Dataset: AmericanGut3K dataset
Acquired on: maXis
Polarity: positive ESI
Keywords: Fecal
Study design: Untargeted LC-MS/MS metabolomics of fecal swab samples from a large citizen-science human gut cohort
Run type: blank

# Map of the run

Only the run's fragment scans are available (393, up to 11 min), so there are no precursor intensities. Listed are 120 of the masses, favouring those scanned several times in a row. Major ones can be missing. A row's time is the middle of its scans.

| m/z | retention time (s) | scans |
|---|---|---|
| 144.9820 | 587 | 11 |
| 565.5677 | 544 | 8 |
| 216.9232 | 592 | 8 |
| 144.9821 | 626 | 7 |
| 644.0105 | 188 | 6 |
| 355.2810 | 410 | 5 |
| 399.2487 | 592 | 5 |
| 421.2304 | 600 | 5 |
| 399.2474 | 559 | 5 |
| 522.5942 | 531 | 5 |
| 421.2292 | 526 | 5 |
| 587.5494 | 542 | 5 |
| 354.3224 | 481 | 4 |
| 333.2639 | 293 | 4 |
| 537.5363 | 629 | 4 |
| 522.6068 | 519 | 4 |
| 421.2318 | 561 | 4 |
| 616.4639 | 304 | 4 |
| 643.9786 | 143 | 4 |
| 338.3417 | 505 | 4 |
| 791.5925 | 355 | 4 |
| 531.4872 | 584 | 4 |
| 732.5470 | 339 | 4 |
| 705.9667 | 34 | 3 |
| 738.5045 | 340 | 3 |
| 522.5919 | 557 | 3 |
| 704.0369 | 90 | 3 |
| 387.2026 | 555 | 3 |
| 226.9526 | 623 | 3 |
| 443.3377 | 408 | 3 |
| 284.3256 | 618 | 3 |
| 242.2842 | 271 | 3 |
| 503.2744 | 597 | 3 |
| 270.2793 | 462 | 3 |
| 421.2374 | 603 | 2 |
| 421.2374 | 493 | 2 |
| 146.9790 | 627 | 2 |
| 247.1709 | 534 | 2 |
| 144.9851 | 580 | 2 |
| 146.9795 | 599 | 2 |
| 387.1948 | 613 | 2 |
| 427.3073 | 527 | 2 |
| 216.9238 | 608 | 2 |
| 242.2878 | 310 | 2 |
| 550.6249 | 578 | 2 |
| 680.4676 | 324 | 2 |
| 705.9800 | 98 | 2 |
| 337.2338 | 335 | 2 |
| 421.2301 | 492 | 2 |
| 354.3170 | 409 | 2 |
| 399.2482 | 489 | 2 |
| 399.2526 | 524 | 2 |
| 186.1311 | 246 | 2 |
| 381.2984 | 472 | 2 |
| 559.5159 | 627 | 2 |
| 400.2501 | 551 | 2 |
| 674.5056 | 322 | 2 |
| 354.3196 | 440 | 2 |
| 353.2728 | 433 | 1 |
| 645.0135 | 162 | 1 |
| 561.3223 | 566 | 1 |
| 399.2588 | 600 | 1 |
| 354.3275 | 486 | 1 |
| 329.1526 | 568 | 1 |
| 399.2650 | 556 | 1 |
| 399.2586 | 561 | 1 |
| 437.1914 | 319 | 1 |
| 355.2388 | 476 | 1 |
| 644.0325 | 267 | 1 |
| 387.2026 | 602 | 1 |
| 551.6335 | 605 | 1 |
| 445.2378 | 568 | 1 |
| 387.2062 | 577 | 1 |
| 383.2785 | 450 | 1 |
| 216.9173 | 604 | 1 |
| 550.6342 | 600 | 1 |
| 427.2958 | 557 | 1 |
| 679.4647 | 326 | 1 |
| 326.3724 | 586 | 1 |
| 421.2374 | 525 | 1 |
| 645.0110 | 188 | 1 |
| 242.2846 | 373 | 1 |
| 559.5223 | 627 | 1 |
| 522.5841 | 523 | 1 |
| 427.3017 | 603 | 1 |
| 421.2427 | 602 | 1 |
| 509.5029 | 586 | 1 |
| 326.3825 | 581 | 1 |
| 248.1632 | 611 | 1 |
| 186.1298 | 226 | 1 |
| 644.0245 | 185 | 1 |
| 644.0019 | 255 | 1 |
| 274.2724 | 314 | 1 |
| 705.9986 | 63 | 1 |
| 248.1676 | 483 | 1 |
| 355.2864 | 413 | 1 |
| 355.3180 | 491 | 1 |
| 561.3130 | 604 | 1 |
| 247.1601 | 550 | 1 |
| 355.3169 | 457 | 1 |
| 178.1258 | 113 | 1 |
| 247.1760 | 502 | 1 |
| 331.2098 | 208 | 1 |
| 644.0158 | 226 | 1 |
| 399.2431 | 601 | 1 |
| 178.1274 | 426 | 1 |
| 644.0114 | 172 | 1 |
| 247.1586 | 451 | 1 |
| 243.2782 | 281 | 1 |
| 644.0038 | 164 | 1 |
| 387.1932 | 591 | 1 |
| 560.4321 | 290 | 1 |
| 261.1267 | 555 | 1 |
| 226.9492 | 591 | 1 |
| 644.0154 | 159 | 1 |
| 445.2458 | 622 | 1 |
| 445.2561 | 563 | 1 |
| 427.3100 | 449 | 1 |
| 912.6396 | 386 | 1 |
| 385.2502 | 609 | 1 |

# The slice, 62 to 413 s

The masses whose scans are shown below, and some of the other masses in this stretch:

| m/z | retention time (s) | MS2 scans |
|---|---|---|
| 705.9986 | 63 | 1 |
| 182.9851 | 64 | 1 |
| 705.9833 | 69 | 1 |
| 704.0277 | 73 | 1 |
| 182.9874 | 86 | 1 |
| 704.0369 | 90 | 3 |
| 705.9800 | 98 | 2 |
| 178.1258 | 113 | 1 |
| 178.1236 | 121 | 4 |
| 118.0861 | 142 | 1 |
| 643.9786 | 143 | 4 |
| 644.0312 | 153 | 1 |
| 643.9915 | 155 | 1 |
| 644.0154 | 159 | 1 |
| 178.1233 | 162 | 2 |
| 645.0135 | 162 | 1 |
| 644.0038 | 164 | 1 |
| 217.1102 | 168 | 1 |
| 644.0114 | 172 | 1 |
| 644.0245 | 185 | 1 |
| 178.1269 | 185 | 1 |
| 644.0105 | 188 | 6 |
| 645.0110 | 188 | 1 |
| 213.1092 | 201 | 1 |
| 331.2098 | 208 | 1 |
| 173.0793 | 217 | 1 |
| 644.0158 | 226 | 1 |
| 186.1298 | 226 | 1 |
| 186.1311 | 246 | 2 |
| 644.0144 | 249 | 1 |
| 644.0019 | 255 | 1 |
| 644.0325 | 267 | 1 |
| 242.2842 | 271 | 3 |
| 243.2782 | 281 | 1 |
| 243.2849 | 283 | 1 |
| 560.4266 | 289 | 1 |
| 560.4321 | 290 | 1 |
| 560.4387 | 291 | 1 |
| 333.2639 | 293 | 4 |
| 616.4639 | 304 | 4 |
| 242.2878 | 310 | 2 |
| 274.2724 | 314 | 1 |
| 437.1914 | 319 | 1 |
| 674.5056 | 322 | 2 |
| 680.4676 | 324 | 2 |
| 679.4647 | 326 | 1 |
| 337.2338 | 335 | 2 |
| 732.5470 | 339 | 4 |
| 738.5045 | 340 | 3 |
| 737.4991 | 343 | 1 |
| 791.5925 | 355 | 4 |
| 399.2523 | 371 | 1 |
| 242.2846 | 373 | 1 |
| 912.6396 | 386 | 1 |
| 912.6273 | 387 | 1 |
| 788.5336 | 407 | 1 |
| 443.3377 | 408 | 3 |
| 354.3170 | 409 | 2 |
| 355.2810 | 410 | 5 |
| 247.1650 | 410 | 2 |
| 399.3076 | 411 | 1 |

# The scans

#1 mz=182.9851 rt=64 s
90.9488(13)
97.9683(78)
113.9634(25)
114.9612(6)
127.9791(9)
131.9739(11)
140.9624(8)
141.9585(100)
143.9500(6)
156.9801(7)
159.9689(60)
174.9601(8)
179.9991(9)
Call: Reads as iron adduct ion (FeC5H7N2O2+).

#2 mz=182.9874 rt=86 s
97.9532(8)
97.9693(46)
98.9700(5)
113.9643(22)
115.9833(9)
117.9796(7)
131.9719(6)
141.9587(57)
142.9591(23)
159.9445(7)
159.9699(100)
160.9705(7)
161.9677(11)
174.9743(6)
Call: Likely inorganic or metal-containing ion.

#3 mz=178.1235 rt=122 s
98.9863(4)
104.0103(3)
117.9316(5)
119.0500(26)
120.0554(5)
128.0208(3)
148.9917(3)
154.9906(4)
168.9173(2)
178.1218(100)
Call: The ion is C11H16NO+. A better scan would help confirm this.

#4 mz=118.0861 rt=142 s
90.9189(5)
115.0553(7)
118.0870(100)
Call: Best ion formula, uncertain: C5H12NO2+. A better scan would help confirm this.

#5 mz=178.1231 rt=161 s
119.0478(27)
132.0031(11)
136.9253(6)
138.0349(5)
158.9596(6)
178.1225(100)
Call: The ion is C11H16NO+. A better scan would help confirm this.

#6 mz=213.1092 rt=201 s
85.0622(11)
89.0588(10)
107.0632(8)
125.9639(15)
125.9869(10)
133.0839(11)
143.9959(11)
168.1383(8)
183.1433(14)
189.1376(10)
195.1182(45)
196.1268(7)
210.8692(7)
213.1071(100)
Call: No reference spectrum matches. No formula scored well. Low-mass fragments fit 89.0588 C4H9O2+.

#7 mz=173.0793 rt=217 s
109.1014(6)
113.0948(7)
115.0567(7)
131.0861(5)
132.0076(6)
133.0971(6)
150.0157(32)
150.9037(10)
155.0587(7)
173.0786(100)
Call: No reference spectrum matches. No formula scored well.

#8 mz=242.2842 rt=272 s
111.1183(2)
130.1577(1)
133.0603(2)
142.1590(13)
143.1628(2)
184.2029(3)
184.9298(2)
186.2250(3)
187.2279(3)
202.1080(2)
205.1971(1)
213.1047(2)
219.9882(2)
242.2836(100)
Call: The ion is C16H36N+. A better scan would help confirm this.

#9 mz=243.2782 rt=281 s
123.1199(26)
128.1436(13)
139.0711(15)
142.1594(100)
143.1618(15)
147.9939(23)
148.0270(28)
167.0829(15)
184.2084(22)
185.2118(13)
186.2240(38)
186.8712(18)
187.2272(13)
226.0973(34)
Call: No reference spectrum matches. No formula scored well. Low-mass fragments fit 142.1594 C9H20N+, 128.1436 C8H18N+.

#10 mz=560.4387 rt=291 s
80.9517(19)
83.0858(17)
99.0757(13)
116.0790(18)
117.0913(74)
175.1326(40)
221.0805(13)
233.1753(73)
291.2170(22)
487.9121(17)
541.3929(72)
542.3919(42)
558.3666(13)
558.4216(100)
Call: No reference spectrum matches. No formula scored well. Low-mass fragments fit 117.0913 C6H13O2+, 83.0858 C6H11+.

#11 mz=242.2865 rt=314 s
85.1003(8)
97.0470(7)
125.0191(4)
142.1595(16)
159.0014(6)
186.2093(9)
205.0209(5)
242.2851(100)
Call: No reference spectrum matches. No formula scored well. Low-mass fragments fit 142.1595 C9H20N+.

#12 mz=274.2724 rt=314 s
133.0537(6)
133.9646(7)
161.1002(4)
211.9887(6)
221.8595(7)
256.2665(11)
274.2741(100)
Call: The ion is C16H36NO2+. A better scan would help confirm this.

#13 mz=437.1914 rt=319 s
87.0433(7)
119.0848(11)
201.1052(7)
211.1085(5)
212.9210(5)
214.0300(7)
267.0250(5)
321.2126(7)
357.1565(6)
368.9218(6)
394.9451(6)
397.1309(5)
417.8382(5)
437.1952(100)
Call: Best ion formula, uncertain: C24H30NaO6+. A better scan would help confirm this.

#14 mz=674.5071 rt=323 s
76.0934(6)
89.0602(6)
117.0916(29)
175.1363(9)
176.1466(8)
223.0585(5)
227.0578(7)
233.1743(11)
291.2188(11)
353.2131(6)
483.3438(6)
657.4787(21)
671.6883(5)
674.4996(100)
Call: Best ion formula, uncertain: C33H72NO12+. A better scan would help confirm this.
Annotated peaks: 89.0602: C4H9O2+; 117.0916: C6H13O2+; 175.1363: C12H17N+•; 223.0585: C11H11O5+; 233.1743: C12H25O4+; 291.2188: C18H29NO2+•; 657.4787: C33H69O12+; 674.4996: C33H72NO12+ (precursor)

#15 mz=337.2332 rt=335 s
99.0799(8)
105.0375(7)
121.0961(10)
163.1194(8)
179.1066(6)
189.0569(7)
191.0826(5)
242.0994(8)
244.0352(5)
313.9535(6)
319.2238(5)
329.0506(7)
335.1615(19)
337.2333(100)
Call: Best ion formula, uncertain: C18H34NaO4+. A better scan would help confirm this.

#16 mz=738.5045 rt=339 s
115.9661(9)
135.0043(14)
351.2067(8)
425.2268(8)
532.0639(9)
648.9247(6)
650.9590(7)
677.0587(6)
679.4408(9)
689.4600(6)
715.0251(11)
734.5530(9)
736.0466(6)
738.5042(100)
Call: Best ion formula, uncertain: C39H74NNaO8P+. A better scan would help confirm this.

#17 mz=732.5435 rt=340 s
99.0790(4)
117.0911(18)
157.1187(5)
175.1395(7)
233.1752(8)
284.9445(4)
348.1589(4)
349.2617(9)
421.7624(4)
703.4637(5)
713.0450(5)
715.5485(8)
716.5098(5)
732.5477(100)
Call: Best ion formula, uncertain: C36H78NO13+. A better scan would help confirm this.

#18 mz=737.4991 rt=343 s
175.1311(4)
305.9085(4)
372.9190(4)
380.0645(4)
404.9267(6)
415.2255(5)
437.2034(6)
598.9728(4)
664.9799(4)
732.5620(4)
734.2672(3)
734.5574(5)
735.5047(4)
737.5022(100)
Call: Best ion formula, uncertain: C36H74NaO13+. Another ion of the same compound would help confirm this.

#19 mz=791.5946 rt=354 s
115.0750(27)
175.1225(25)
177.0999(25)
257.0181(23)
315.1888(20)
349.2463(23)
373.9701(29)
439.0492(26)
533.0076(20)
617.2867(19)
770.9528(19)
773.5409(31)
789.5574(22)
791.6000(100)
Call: Best ion formula, uncertain: C42H84N2O9P+. A better scan would help confirm this.

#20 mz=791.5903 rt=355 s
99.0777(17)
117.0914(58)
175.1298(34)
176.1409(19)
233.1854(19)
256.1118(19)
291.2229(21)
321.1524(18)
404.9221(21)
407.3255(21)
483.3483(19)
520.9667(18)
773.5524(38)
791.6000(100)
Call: Likely the lipid PC 34:2;O (C42H80NO9P, [M+NH4]+). A better scan would help confirm this.
Annotated peaks: 117.0914: C6H13O2+; 233.1854: C11H25N2O3+; 256.1118: C19H14N+; 483.3483: C27H50NO4P+•; 773.5524: C42H80NO9P+•

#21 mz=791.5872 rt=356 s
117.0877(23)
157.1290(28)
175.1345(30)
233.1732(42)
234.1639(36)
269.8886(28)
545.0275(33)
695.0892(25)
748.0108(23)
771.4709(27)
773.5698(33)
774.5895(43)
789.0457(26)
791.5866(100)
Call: Best ion formula, uncertain: C42H84N2O9P+. A better scan would help confirm this.

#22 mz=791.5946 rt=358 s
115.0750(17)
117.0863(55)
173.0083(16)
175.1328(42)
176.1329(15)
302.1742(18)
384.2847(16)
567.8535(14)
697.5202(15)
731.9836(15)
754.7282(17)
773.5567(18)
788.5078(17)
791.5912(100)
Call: Best ion formula, uncertain: C42H84N2O9P+. A better scan would help confirm this.

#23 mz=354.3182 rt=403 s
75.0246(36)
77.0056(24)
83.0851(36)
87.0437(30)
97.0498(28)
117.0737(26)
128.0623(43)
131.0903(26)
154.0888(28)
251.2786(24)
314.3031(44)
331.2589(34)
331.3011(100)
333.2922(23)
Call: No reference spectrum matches. No formula scored well. Low-mass fragments fit 97.0498 C3H5N4+, 87.0437 C4H7O2+, 83.0851 C6H11+.

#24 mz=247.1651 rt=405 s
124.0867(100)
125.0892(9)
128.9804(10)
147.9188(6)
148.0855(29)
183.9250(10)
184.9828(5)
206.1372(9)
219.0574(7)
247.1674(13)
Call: Best ion formula, uncertain: C12H19N6+. A better scan would help confirm this.
Annotated peaks: 124.0867: C6H10N3+; 247.1674: C12H19N6+ (precursor)

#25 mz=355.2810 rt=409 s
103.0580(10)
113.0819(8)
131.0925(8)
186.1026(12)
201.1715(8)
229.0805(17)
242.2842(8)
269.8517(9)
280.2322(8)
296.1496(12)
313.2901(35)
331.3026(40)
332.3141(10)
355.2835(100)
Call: Best ion formula, uncertain: C19H40NaO4+. Another ion of the same compound would help confirm this.

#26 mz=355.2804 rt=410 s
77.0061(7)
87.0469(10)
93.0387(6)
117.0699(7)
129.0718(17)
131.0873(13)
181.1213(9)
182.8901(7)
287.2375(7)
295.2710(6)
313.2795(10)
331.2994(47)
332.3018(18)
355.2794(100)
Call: Best ion formula, uncertain: C19H40NaO4+. Another ion of the same compound would help confirm this. Much of the strong signal is not assigned to this ion.

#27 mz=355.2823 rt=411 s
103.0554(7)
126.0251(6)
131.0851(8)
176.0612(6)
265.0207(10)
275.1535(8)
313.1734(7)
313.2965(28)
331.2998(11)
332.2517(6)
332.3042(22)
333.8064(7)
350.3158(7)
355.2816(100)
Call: The ion is C21H39O4+. A better scan would help confirm this.

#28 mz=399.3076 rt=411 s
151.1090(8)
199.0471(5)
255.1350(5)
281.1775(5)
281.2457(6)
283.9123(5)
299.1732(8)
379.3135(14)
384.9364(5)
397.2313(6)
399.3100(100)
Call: The ion is C21H44NaO5+. Another ion of the same compound would help confirm this.

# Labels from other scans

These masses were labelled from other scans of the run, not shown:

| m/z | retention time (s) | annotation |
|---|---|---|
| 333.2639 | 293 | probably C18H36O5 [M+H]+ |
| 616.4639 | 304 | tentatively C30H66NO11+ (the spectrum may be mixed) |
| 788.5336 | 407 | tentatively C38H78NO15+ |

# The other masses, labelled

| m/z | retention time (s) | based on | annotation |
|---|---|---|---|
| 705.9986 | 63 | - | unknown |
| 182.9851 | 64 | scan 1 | probably an iron adduct ion |
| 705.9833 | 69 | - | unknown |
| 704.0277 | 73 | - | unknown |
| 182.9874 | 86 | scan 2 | probably an inorganic or metal-containing ion |
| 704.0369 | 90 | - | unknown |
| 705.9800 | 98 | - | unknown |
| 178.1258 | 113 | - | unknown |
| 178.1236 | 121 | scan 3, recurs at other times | probably C11H16NO+ (perhaps background, or a peak's tail) |
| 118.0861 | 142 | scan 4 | tentatively C5H12NO2+ |
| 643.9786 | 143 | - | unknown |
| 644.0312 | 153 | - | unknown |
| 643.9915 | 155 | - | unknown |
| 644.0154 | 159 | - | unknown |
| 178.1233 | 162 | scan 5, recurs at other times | probably C11H16NO+ (perhaps background, or a peak's tail) |
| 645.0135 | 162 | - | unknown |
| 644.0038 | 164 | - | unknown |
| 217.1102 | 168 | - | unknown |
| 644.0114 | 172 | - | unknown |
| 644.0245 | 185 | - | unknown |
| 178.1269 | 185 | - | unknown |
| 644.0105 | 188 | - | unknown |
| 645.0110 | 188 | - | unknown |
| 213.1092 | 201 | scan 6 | unknown |
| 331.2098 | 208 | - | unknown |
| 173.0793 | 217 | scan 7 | unknown |
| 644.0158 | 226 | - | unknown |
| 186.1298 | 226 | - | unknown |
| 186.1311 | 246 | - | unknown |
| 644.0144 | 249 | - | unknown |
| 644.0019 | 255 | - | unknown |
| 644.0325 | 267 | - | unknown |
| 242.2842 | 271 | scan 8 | probably C16H36N+ |
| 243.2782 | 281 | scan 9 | unknown |
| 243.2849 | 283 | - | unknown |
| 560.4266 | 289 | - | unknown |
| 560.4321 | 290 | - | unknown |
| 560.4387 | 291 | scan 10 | unknown |
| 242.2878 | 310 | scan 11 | unknown |
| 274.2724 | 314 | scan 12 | probably C16H36NO2+ |
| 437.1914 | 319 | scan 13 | tentatively C24H30NaO6+ |
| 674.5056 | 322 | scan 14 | tentatively C33H72NO12+ |
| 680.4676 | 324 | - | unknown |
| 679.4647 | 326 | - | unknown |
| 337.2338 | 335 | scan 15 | tentatively C18H34NaO4+ |
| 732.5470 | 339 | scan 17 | tentatively C36H78NO13+ |
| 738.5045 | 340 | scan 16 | tentatively C39H74NNaO8P+ |
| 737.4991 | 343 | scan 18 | tentatively C36H74NaO13+ |
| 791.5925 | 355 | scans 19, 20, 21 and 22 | likely PC 34:2;O, C42H80NO9P [M+NH4]+ |
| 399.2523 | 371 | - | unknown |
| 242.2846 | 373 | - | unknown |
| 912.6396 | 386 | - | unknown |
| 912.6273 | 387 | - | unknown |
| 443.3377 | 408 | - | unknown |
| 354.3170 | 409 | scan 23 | unknown |
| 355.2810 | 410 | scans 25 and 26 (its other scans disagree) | tentatively C19H40NaO4+ |
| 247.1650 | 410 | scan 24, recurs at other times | tentatively C12H19N6+ (perhaps background, or a peak's tail) |
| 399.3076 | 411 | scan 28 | probably C21H44NaO5+ |